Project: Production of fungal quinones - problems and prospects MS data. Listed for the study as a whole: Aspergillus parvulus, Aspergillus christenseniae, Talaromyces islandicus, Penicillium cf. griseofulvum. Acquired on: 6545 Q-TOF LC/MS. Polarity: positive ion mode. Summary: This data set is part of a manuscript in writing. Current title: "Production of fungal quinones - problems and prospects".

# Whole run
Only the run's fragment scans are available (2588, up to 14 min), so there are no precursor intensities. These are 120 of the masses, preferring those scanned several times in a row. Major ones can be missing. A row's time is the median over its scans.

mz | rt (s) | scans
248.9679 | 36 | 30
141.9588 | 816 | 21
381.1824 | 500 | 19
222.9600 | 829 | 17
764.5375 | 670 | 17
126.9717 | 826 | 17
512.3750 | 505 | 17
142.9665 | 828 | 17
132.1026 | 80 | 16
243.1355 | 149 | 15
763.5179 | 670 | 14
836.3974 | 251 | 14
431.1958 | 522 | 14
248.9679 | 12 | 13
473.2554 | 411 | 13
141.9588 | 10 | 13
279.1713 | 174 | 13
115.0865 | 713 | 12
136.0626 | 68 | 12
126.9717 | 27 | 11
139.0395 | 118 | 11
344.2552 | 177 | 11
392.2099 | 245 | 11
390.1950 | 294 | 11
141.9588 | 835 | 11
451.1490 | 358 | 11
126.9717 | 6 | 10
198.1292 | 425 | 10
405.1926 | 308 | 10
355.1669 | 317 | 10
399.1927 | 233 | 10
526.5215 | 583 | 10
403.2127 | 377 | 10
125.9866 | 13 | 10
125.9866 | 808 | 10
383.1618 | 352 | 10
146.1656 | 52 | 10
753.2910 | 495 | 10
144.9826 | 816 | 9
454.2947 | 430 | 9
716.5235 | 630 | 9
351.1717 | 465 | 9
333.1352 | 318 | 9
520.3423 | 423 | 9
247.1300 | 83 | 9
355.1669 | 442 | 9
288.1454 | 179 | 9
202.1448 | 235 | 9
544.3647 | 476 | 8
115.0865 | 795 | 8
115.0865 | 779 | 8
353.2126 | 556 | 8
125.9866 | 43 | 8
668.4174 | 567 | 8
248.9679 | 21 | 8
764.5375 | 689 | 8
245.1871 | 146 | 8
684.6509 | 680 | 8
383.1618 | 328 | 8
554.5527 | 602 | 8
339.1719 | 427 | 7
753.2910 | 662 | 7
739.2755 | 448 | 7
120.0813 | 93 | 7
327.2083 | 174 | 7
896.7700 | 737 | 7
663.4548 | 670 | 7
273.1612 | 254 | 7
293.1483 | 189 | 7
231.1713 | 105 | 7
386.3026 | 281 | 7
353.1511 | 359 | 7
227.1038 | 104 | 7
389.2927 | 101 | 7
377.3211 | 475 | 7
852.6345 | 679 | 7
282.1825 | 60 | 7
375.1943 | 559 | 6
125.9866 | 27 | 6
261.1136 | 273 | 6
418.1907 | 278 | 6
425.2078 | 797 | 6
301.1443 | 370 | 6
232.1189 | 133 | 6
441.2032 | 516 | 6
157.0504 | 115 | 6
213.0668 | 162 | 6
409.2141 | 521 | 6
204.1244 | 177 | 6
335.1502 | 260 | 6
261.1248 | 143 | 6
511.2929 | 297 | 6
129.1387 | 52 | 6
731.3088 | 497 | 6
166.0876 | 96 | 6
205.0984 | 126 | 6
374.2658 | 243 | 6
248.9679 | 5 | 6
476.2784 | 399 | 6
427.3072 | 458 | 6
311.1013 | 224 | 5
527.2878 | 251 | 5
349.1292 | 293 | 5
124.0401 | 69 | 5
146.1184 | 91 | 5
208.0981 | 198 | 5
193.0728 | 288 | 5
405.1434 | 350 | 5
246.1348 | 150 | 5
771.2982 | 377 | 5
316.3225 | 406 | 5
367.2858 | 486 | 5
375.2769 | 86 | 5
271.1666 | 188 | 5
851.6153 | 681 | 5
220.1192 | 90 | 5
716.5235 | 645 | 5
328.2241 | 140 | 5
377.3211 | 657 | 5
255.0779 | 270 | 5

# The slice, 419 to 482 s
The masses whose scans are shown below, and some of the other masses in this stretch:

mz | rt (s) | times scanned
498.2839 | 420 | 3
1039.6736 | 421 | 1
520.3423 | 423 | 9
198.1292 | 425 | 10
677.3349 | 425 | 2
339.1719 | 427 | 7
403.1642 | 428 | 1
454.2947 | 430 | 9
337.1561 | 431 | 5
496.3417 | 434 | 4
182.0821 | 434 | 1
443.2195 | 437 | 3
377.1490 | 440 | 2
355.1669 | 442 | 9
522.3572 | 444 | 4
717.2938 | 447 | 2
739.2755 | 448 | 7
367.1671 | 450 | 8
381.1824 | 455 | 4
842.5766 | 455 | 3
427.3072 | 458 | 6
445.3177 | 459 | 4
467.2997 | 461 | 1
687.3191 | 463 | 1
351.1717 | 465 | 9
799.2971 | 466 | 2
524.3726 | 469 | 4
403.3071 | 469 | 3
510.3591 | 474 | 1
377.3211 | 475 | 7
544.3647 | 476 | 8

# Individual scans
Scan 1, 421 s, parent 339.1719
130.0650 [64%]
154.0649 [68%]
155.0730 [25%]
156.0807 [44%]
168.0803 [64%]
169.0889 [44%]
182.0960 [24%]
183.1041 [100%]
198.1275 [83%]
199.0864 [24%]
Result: Ion C20H23N2O3+, likely [M+H]+ of C20H22N2O3; structure open.
Assigned peaks:
- 130.0650 = C9H8N+
- 154.0649 = C11H8N+
- 155.0730 = C11H9N+•
- 156.0807 = C11H10N+
- 168.0803 = C12H10N+
- 169.0889 = C12H11N+•
- 182.0960 = C13H12N+
- 183.1041 = C13H13N+•
- 198.1275 = C14H16N+
- 199.0864 = C12H11N2O+

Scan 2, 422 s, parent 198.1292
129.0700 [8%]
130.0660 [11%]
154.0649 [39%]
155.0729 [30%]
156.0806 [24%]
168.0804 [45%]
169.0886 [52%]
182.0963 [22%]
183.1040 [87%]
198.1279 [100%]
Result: Ion formula C14H16N+; adduct and structure open.
Assigned peaks:
- 129.0700 = C10H9+ (loss of C4H7N)
- 154.0649 = C11H8N+ (loss of C3H8)
- 155.0729 = C11H9N+•
- 156.0806 = C11H10N+ (loss of C3H6)
- 168.0804 = C12H10N+ (loss of C2H6)
- 169.0886 = C12H11N+•
- 182.0963 = C13H12N+ (loss of CH4)
- 183.1040 = C13H13N+•
- 198.1279 = C14H16N+ (precursor)

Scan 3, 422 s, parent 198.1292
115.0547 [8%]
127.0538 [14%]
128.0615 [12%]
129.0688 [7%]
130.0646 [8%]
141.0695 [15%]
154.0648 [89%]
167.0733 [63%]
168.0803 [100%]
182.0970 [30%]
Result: Ion formula C14H16N+; adduct and structure open.
Assigned peaks:
- 115.0547 = C9H7+ (loss of C5H9N)
- 127.0538 = C10H7+ (loss of C4H9N)
- 128.0615 = C10H8+•
- 129.0688 = C10H9+ (loss of C4H7N)
- 130.0646 = C9H8N+ (loss of C5H8)
- 141.0695 = C11H9+ (loss of C3H7N)
- 154.0648 = C11H8N+ (loss of C3H8)
- 168.0803 = C12H10N+ (loss of C2H6)

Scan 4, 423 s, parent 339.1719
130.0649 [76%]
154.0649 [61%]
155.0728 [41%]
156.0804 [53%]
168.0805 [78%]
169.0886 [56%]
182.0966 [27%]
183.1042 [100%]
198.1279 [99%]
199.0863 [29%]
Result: Ion C20H23N2O3+, likely [M+H]+ of C20H22N2O3; structure open.
Assigned peaks:
- 130.0649 = C9H8N+
- 154.0649 = C11H8N+
- 155.0728 = C11H9N+•
- 156.0804 = C11H10N+
- 168.0805 = C12H10N+
- 169.0886 = C12H11N+•
- 182.0966 = C13H12N+
- 183.1042 = C13H13N+•
- 198.1279 = C14H16N+
- 199.0863 = C12H11N2O+

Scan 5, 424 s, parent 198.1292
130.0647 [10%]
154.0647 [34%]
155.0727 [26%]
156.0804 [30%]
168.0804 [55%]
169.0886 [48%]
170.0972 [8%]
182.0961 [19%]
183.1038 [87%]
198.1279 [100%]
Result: Ion formula C14H16N+; adduct and structure open.
Assigned peaks:
- 130.0647 = C9H8N+ (loss of C5H8)
- 154.0647 = C11H8N+ (loss of C3H8)
- 155.0727 = C11H9N+•
- 156.0804 = C11H10N+ (loss of C3H6)
- 168.0804 = C12H10N+ (loss of C2H6)
- 169.0886 = C12H11N+•
- 182.0961 = C13H12N+ (loss of CH4)
- 183.1038 = C13H13N+•
- 198.1279 = C14H16N+ (precursor)

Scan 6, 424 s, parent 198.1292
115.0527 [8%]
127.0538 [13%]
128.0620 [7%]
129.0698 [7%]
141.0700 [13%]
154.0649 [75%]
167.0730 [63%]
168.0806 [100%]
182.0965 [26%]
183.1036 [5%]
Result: Ion formula C14H16N+; adduct and structure open.
Assigned peaks:
- 127.0538 = C10H7+ (loss of C4H9N)
- 129.0698 = C10H9+ (loss of C4H7N)
- 141.0700 = C11H9+ (loss of C3H7N)
- 154.0649 = C11H8N+ (loss of C3H8)
- 168.0806 = C12H10N+ (loss of C2H6)
- 182.0965 = C13H12N+ (loss of CH4)

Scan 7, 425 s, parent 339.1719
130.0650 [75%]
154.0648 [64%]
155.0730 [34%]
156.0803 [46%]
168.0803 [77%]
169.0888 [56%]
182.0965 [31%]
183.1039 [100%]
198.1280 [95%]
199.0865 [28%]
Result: Ion C20H23N2O3+, likely [M+H]+ of C20H22N2O3; structure open.
Assigned peaks:
- 130.0650 = C9H8N+
- 154.0648 = C11H8N+
- 155.0730 = C11H9N+•
- 156.0803 = C11H10N+
- 168.0803 = C12H10N+
- 169.0888 = C12H11N+•
- 182.0965 = C13H12N+
- 183.1039 = C13H13N+•
- 198.1280 = C14H16N+
- 199.0865 = C12H11N2O+

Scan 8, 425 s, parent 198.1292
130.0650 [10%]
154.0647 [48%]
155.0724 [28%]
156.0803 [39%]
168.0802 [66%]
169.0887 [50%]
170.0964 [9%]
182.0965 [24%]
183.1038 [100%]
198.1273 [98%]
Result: Ion formula C14H16N+; adduct and structure open.
Assigned peaks:
- 130.0650 = C9H8N+ (loss of C5H8)
- 154.0647 = C11H8N+ (loss of C3H8)
- 155.0724 = C11H9N+•
- 156.0803 = C11H10N+ (loss of C3H6)
- 168.0802 = C12H10N+ (loss of C2H6)
- 169.0887 = C12H11N+•
- 170.0964 = C12H12N+ (loss of C2H4)
- 182.0965 = C13H12N+ (loss of CH4)
- 183.1038 = C13H13N+•
- 198.1273 = C14H16N+ (precursor)

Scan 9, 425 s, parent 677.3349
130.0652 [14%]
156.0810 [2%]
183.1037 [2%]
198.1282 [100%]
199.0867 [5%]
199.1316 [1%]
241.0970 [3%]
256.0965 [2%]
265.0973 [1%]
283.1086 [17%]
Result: Tentative composition C40H45N4O6+. Another ion of the same compound would help confirm this.
Assigned peaks:
- 130.0652 = C9H8N+
- 198.1282 = C14H16N+
- 199.0867 = C12H11N2O+
- 283.1086 = C19H13N3+•

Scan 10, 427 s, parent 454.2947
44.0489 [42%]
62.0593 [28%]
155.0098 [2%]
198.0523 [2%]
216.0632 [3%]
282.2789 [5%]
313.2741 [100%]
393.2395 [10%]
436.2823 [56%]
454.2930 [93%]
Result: [M+H]+ of LPE 16:0, C21H44NO7P (rule-based lipid annotation). The spectrum gives chain length, not branching or attachment site.
Assigned peaks:
- 44.0489 = C2H6N+
- 62.0593 = C2H8NO+
- 282.2789 = C18H36NO+
- 313.2741 = C19H37O3+
- 393.2395 = C19H38O6P+ (loss of C2H7NO)
- 436.2823 = C21H43NO6P+ (loss of H2O)
- 454.2930 = C21H45NO7P+ (precursor)

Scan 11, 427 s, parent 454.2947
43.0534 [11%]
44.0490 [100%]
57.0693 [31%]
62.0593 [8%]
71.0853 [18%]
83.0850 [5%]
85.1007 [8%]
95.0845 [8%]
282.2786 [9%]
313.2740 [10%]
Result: Tentatively the lipid LPE 16:0 (C21H44NO7P, [M+H]+).
Assigned peaks:
- 43.0534 = C3H7+
- 44.0490 = C2H6N+
- 57.0693 = C4H9+
- 62.0593 = C2H8NO+
- 71.0853 = C5H11+
- 83.0850 = C6H11+
- 85.1007 = C6H13+
- 95.0845 = C7H11+
- 282.2786 = C18H36NO+
- 313.2740 = C19H37O3+

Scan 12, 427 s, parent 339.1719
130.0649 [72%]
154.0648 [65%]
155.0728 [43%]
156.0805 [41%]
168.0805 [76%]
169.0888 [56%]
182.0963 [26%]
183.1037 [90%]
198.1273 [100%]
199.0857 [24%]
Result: Ion C20H23N2O3+, likely [M+H]+ of C20H22N2O3; structure open.
Assigned peaks:
- 130.0649 = C9H8N+
- 154.0648 = C11H8N+
- 155.0728 = C11H9N+•
- 156.0805 = C11H10N+
- 168.0805 = C12H10N+
- 169.0888 = C12H11N+•
- 182.0963 = C13H12N+
- 183.1037 = C13H13N+•
- 198.1273 = C14H16N+
- 199.0857 = C12H11N2O+

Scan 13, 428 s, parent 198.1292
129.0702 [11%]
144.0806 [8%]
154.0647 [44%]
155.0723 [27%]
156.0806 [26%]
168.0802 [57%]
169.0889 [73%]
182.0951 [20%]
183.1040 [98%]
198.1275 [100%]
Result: Ion formula C14H16N+; adduct and structure open.
Assigned peaks:
- 129.0702 = C10H9+ (loss of C4H7N)
- 144.0806 = C10H10N+ (loss of C4H6)
- 154.0647 = C11H8N+ (loss of C3H8)
- 155.0723 = C11H9N+•
- 156.0806 = C11H10N+ (loss of C3H6)
- 168.0802 = C12H10N+ (loss of C2H6)
- 169.0889 = C12H11N+•
- 182.0951 = C13H12N+ (loss of CH4)
- 183.1040 = C13H13N+•
- 198.1275 = C14H16N+ (precursor)

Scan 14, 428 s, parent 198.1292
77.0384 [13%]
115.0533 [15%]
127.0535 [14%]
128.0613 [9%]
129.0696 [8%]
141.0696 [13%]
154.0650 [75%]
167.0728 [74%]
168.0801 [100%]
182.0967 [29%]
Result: Ion formula C14H16N+; adduct and structure open.
Assigned peaks:
- 77.0384 = C6H5+
- 115.0533 = C9H7+ (loss of C5H9N)
- 127.0535 = C10H7+ (loss of C4H9N)
- 129.0696 = C10H9+ (loss of C4H7N)
- 141.0696 = C11H9+ (loss of C3H7N)
- 154.0650 = C11H8N+ (loss of C3H8)
- 168.0801 = C12H10N+ (loss of C2H6)
- 182.0967 = C13H12N+ (loss of CH4)

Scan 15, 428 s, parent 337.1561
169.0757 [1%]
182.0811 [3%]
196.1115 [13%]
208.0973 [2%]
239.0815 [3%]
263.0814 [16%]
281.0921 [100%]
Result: Ion C20H21N2O3+, likely [M+H]+ of C20H20N2O3; structure open.
Candidates for C20H20N2O3 [M+H]+, with the chance of each:
- 0.46 Griseofamine B, CC(=O)C1=C(O)C2Cc3c[nH]c4cccc(c34)C(C=C(C)C)N2C1=O
- 0.54 not listed
Assigned peaks:
- 196.1115 = C14H14N+
- 263.0814 = C16H11N2O2+ (loss of C4H10O)
- 281.0921 = C16H13N2O3+ (loss of C4H8)

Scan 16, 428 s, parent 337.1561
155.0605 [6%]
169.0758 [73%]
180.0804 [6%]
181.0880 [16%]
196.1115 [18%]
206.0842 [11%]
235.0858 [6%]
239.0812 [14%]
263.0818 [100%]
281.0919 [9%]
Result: Ion C20H21N2O3+, likely [M+H]+ of C20H20N2O3; structure open.
Assigned peaks:
- 155.0605 = C10H7N2+
- 169.0758 = C11H9N2+
- 180.0804 = C13H10N+
- 181.0880 = C13H11N+•
- 196.1115 = C14H14N+
- 206.0842 = C14H10N2+•
- 235.0858 = C15H11N2O+
- 239.0812 = C14H11N2O2+ (loss of C6H10O)
- 263.0818 = C16H11N2O2+ (loss of C4H10O)
- 281.0919 = C16H13N2O3+ (loss of C4H8)

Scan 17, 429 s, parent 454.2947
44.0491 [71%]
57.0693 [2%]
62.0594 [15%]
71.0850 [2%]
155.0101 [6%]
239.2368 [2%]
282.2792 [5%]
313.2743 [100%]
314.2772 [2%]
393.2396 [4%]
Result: Fragments are those of a lysophosphatidylethanolamine. Mass fits LPE 16:0, C21H44NO7P, as [M+H]+. The spectrum gives chain length, not branching or attachment site.
Assigned peaks:
- 44.0491 = C2H6N+
- 62.0594 = C2H8NO+
- 155.0101 = C3H8O5P+
- 282.2792 = C18H36NO+
- 313.2743 = C19H37O3+

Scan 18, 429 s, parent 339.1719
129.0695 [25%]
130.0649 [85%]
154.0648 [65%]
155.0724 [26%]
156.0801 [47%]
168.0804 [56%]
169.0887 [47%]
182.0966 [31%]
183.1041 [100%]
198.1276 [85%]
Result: Ion C20H23N2O3+, likely [M+H]+ of C20H22N2O3; structure open.
Assigned peaks:
- 129.0695 = C10H9+
- 130.0649 = C9H8N+
- 154.0648 = C11H8N+
- 155.0724 = C11H9N+•
- 156.0801 = C11H10N+
- 168.0804 = C12H10N+
- 169.0887 = C12H11N+•
- 182.0966 = C13H12N+
- 183.1041 = C13H13N+•
- 198.1276 = C14H16N+

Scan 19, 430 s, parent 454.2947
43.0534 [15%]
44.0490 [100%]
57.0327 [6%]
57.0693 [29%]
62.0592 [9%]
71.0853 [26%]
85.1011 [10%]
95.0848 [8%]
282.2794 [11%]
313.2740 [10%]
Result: Tentatively the lipid LPE 16:0 (C21H44NO7P, [M+H]+).
Assigned peaks:
- 43.0534 = C3H7+
- 44.0490 = C2H6N+
- 57.0327 = C3H5O+
- 57.0693 = C4H9+
- 62.0592 = C2H8NO+
- 71.0853 = C5H11+
- 85.1011 = C6H13+
- 95.0848 = C7H11+
- 282.2794 = C18H36NO+
- 313.2740 = C19H37O3+

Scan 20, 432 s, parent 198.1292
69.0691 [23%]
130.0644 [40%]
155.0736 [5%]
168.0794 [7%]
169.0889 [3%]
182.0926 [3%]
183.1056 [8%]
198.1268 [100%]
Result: Ion formula C14H16N+; adduct and structure open. This scan alone may not settle the call.
Assigned peaks:
- 69.0691 = C5H9+
- 130.0644 = C9H8N+ (loss of C5H8)
- 168.0794 = C12H10N+ (loss of C2H6)
- 198.1268 = C14H16N+ (precursor)

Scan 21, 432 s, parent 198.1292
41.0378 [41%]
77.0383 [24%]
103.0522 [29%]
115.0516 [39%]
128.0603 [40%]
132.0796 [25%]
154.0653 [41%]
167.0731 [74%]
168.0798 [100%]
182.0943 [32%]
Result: Ion formula C14H16N+; adduct and structure open. This scan alone may not settle the call.

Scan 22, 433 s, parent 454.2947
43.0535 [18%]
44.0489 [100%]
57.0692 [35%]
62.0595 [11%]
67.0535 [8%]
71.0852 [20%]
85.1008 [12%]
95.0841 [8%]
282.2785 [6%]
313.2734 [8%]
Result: Tentatively the lipid LPE 16:0 (C21H44NO7P, [M+H]+).
Assigned peaks:
- 43.0535 = C3H7+
- 44.0489 = C2H6N+
- 57.0692 = C4H9+
- 62.0595 = C2H8NO+
- 67.0535 = C5H7+
- 71.0852 = C5H11+
- 85.1008 = C6H13+
- 282.2785 = C18H36NO+
- 313.2734 = C19H37O3+

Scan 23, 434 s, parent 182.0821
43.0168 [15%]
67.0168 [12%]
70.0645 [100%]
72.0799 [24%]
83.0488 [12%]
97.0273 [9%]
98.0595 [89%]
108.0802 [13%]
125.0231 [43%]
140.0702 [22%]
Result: Ion formula C9H12NO3+; adduct and structure open.
Assigned peaks:
- 43.0168 = C2H3O+
- 67.0168 = C4H3O+
- 70.0645 = C4H8N+
- 83.0488 = C5H7O+ (loss of C4H5NO2)
- 97.0273 = C5H5O2+ (loss of C4H7NO)
- 98.0595 = C5H8NO+ (loss of C4H4O2)
- 108.0802 = C7H10N+ (loss of C2H2O3)
- 125.0231 = C6H5O3+ (loss of C3H7N)
- 140.0702 = C7H10NO2+ (loss of C2H2O)

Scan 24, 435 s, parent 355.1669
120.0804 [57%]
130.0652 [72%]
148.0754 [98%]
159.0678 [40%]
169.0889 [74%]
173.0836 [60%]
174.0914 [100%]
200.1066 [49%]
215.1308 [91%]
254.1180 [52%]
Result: [M+H]+ of C20H22N2O4; best candidate, uncertain: Asperorydine H, CNc1cccc2c1C(=O)C1C3C(O)=C(C(C)=O)C(=O)N3C(C)(C)C1C2.
Candidates for C20H22N2O4 [M+H]+, with the chance of each:
- 0.56 Asperorydine H, CNc1cccc2c1C(=O)C1C3C(O)=C(C(C)=O)C(=O)N3C(C)(C)C1C2
- 0.44 not listed
Assigned peaks:
- 120.0804 = C8H10N+
- 130.0652 = C9H8N+
- 148.0754 = C9H10NO+
- 159.0678 = C10H9NO+•
- 169.0889 = C12H11N+•
- 173.0836 = C11H11NO+•
- 174.0914 = C11H12NO+
- 200.1066 = C13H14NO+
- 215.1308 = C14H17NO+•
- 254.1180 = C16H16NO2+

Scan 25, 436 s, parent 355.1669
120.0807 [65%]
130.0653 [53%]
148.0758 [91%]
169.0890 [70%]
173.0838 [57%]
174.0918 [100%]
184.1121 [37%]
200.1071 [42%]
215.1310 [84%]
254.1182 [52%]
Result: [M+H]+ of C20H22N2O4; best candidate, uncertain: Asperorydine H, CNc1cccc2c1C(=O)C1C3C(O)=C(C(C)=O)C(=O)N3C(C)(C)C1C2.
Candidates for C20H22N2O4 [M+H]+, with the chance of each:
- 0.56 Asperorydine H, CNc1cccc2c1C(=O)C1C3C(O)=C(C(C)=O)C(=O)N3C(C)(C)C1C2
- 0.44 not listed
Assigned peaks:
- 120.0807 = C8H10N+
- 130.0653 = C9H8N+
- 148.0758 = C9H10NO+
- 169.0890 = C12H11N+•
- 173.0838 = C11H11NO+•
- 174.0918 = C11H12NO+
- 184.1121 = C13H14N+
- 200.1071 = C13H14NO+
- 215.1310 = C14H17NO+•
- 254.1182 = C16H16NO2+

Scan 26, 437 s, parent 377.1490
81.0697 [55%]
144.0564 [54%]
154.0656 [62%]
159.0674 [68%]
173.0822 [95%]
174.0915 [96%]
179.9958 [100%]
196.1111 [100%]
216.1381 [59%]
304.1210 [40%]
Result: Appears at about the same time as scan 24, and together they fit one molecule, C20H22N2O4, as [M+H]+ there and [M+Na]+ here. The ion is then C20H22N2NaO4+.
Assigned peaks:
- 81.0697 = C6H9+
- 144.0564 = C10H8O+•
- 154.0656 = C11H8N+
- 159.0674 = C10H9NO+•
- 173.0822 = C11H11NO+•
- 174.0915 = C11H12NO+
- 196.1111 = C14H14N+
- 216.1381 = C14H18NO+
- 304.1210 = C19H16N2O2+•

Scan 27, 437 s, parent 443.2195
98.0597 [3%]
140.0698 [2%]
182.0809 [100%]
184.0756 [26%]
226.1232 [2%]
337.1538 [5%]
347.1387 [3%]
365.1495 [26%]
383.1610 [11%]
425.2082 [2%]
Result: Ion formula C24H31N2O6+; adduct and structure open.
Assigned peaks:
- 182.0809 = C9H12NO3+
- 184.0756 = C12H10NO+
- 337.1538 = C20H21N2O3+
- 365.1495 = C21H21N2O4+
- 383.1610 = C21H23N2O5+ (loss of C3H8O)

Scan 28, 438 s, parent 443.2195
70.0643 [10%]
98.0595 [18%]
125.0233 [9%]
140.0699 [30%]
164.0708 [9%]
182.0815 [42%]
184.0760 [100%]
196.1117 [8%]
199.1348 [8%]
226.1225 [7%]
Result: Ranked ion formulas (unconfirmed): C24H31N2O6+ 0.53. If right, neutral C24H30N2O6, [M+H]+. If C24H31N2O6+: fragments: 226.1225 C15H16NO+, 196.1117 C14H14N+, 184.0760 C12H10NO+, 182.0815 C9H12NO3+, 164.0708 C9H10NO2+, 140.0699 C7H10NO2+, 125.0233 C6H5O3+, 98.0595 C5H8NO+, 70.0643 C4H8N+. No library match.

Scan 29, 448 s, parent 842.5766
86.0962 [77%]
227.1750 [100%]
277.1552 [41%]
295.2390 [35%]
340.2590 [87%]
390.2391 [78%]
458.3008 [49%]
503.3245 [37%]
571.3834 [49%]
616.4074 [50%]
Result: Ion C45H76N7O8+, likely [M+H]+ of C45H75N7O8; structure open.
Assigned peaks:
- 86.0962 = C5H12N+
- 227.1750 = C12H23N2O2+
- 277.1552 = C15H21N2O3+
- 340.2590 = C18H34N3O3+
- 503.3245 = C32H43N2O3+
- 571.3834 = C32H51N4O5+
- 616.4074 = C33H54N5O6+

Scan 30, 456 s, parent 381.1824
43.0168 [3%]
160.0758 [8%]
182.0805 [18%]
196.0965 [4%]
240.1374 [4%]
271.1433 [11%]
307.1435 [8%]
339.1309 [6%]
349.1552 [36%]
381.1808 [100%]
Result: Ion formula C22H25N2O4+; adduct and structure open.
Assigned peaks:
- 43.0168 = C2H3O+
- 160.0758 = C10H10NO+
- 182.0805 = C9H12NO3+
- 196.0965 = C10H14NO3+
- 240.1374 = C16H18NO+
- 271.1433 = C16H19N2O2+
- 307.1435 = C19H19N2O2+ (loss of C3H6O2)
- 349.1552 = C21H21N2O3+ (loss of CH4O)
- 381.1808 = C22H25N2O4+ (precursor)

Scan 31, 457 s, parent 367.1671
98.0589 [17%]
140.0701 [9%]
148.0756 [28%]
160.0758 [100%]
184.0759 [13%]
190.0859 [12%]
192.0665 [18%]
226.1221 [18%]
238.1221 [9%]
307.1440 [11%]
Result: Ion C21H23N2O4+, likely [M+H]+ of C21H22N2O4; structure open.
Candidates for C21H22N2O4 [M+H]+, with the chance of each:
- 0.42 Speradine a, CC(=O)C1=C(O)C2C3C4C(=O)N(C)c5cccc(c54)CC3C(C)(C)N2C1=O
- 0.58 not listed
Assigned peaks:
- 98.0589 = C5H8NO+
- 140.0701 = C7H10NO2+
- 148.0756 = C9H10NO+
- 160.0758 = C10H10NO+
- 184.0759 = C12H10NO+
- 190.0859 = C11H12NO2+
- 226.1221 = C15H16NO+
- 238.1221 = C16H16NO+
- 307.1440 = C19H19N2O2+ (loss of C2H4O2)

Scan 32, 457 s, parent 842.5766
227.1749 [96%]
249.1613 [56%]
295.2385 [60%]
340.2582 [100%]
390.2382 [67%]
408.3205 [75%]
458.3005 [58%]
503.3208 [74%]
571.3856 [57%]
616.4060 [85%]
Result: Ion C45H76N7O8+, likely [M+H]+ of C45H75N7O8; structure open. Likely class: Carboxylic acids and derivatives.
Assigned peaks:
- 227.1749 = C12H23N2O2+
- 295.2385 = C17H31N2O2+
- 340.2582 = C18H34N3O3+
- 408.3205 = C23H42N3O3+
- 503.3208 = C27H43N4O5+
- 571.3856 = C32H51N4O5+
- 616.4060 = C33H54N5O6+

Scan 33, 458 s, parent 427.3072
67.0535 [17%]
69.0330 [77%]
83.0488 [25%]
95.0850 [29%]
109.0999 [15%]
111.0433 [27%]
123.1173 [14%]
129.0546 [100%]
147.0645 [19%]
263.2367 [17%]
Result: Ion formula C24H43O6+; adduct and structure open. Likely class: Fatty Acyls.
Assigned peaks:
- 67.0535 = C5H7+
- 69.0330 = C4H5O+
- 83.0488 = C5H7O+
- 95.0850 = C7H11+
- 109.0999 = C8H13+
- 111.0433 = C6H7O2+
- 123.1173 = C9H15+
- 129.0546 = C6H9O3+
- 147.0645 = C6H11O4+
- 263.2367 = C18H31O+

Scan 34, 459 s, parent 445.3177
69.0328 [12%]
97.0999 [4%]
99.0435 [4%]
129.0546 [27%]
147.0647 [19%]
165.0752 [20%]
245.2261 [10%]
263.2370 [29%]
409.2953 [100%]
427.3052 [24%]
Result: Ion C24H45O7+, likely [M+H]+ of C24H44O7; structure open.
Assigned peaks:
- 69.0328 = C4H5O+
- 97.0999 = C7H13+
- 129.0546 = C6H9O3+
- 147.0647 = C6H11O4+
- 165.0752 = C6H13O5+
- 263.2370 = C18H31O+
- 409.2953 = C24H41O5+ (loss of 2 H2O)
- 427.3052 = C24H43O6+ (loss of H2O)

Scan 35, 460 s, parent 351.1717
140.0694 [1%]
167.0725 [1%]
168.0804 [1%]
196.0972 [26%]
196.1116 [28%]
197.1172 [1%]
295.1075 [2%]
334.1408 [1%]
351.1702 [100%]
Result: Tentative composition C21H23N2O3+.
Assigned peaks:
- 196.0972 = C10H14NO3+
- 196.1116 = C14H14N+
- 295.1075 = C17H15N2O3+ (loss of C4H8)
- 351.1702 = C21H23N2O3+ (precursor)

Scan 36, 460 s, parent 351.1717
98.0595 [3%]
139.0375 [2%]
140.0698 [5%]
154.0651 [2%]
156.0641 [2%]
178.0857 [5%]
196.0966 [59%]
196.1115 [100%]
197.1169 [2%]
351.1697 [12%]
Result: Tentative composition C21H23N2O3+.
Assigned peaks:
- 140.0698 = C7H10NO2+
- 178.0857 = C10H12NO2+
- 196.0966 = C10H14NO3+
- 196.1115 = C14H14N+
- 351.1697 = C21H23N2O3+ (precursor)

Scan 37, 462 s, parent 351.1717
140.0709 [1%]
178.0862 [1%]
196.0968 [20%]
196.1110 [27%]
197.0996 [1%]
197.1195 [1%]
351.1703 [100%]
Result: Tentative composition C21H23N2O3+.
Assigned peaks:
- 196.0968 = C10H14NO3+
- 196.1110 = C14H14N+
- 351.1703 = C21H23N2O3+ (precursor)

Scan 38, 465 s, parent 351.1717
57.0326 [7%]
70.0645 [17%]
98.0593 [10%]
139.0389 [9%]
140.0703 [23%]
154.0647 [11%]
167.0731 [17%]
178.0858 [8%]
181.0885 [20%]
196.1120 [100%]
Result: Ion C21H23N2O3+, likely [M+H]+ of C21H22N2O3; structure open.
Assigned peaks:
- 57.0326 = C3H5O+
- 70.0645 = C4H8N+
- 98.0593 = C5H8NO+
- 139.0389 = C7H7O3+
- 140.0703 = C7H10NO2+
- 154.0647 = C11H8N+
- 167.0731 = C12H9N+•
- 178.0858 = C10H12NO2+
- 181.0885 = C13H11N+•
- 196.1120 = C14H14N+

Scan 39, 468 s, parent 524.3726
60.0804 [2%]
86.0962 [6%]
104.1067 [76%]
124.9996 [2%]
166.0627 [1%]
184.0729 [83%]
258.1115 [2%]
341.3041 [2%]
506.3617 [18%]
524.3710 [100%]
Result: Level 3: LPC 18:0 | C26H54NO7P | [M+H]+.
Assigned peaks:
- 86.0962 = C5H12N+
- 104.1067 = C5H14NO+
- 184.0729 = C5H15NO4P+
- 506.3617 = C26H53NO6P+ (loss of H2O)
- 524.3710 = C26H55NO7P+ (precursor)

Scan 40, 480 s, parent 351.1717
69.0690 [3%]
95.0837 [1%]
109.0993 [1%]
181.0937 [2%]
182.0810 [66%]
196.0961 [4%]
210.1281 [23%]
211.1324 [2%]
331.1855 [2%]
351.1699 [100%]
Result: Ion formula C21H23N2O3+; adduct and structure open.
Assigned peaks:
- 69.0690 = C5H9+
- 182.0810 = C9H12NO3+
- 196.0961 = C10H14NO3+
- 210.1281 = C15H16N+
- 351.1699 = C21H23N2O3+ (precursor)

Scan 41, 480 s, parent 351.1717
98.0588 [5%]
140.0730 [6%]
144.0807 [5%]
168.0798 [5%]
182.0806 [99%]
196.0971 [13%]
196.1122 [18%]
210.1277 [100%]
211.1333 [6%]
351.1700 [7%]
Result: Ion formula C21H23N2O3+; adduct and structure open.
Assigned peaks:
- 98.0588 = C5H8NO+
- 144.0807 = C10H10N+
- 168.0798 = C12H10N+
- 182.0806 = C9H12NO3+
- 196.0971 = C10H14NO3+
- 196.1122 = C14H14N+
- 210.1277 = C15H16N+
- 351.1700 = C21H23N2O3+ (precursor)

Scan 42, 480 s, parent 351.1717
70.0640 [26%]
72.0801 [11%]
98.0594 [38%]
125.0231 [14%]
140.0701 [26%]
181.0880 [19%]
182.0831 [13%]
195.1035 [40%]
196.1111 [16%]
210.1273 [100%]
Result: Ion C21H23N2O3+, likely [M+H]+ of C21H22N2O3; structure open.
Assigned peaks:
- 70.0640 = C4H8N+
- 72.0801 = C4H10N+
- 98.0594 = C5H8NO+
- 125.0231 = C6H5O3+
- 140.0701 = C7H10NO2+
- 181.0880 = C13H11N+•
- 182.0831 = C12H10N2+•
- 195.1035 = C14H13N+•
- 196.1111 = C14H14N+
- 210.1273 = C15H16N+

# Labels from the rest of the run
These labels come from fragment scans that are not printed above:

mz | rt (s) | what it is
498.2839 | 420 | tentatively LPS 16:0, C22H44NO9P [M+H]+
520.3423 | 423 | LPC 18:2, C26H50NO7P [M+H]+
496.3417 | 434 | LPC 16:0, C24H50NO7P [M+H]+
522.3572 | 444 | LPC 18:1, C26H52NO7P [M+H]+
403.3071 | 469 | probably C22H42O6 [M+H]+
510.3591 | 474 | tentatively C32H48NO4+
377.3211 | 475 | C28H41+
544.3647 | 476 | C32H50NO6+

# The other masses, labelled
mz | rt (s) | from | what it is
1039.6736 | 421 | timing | probably [2M+H]+ of the molecule that gives 520.3423 (LPC 18:2)
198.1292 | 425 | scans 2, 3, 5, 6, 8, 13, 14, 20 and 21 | C14H16N+
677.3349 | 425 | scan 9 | tentatively C40H45N4O6+
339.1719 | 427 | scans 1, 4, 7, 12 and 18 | probably C20H22N2O3 [M+H]+
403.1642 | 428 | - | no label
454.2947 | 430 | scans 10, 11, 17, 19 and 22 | LPE 16:0, C21H44NO7P [M+H]+
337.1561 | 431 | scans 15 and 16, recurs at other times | probably C20H20N2O3 [M+H]+ (perhaps background, or a peak's tail)
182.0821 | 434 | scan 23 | C9H12NO3+
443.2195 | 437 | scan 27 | C24H31N2O6+
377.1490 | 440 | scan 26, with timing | probably [M+Na]+ of the molecule that gives 355.1669 (tentatively Asperorydine H)
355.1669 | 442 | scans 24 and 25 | tentatively Asperorydine H, C20H22N2O4 [M+H]+
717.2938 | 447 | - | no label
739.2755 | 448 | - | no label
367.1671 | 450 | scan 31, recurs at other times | probably C21H22N2O4 [M+H]+ (perhaps background, or a peak's tail)
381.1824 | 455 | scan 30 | C22H25N2O4+
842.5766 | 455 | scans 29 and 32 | probably C45H75N7O8 [M+H]+
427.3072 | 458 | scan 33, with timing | probably [M+H-H2O]+ of the molecule that gives 445.3177 (C24H44O7)
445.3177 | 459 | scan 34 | probably C24H44O7 [M+H]+
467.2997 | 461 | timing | probably [M+Na]+ of the molecule that gives 445.3177 (C24H44O7)
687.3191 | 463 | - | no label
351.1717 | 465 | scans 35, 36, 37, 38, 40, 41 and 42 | probably C21H22N2O3 [M+H]+
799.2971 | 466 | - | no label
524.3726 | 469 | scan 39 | LPC 18:0, C26H54NO7P [M+H]+

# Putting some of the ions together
- At 423 s, 2 masses probably come from one molecule, LPC 18:2 (C26H50NO7P): 520.3423 [M+H]+ and 1039.6736 [2M+H]+.
- At 442 s, 2 masses probably come from one molecule, tentatively Asperorydine H (C20H22N2O4): 355.1669 [M+H]+ and 377.1490 [M+Na]+.
- At 459 s, 3 masses probably come from one molecule, C24H44O7: 445.3177 [M+H]+, 467.2997 [M+Na]+ and 427.3072 [M+H-H2O]+.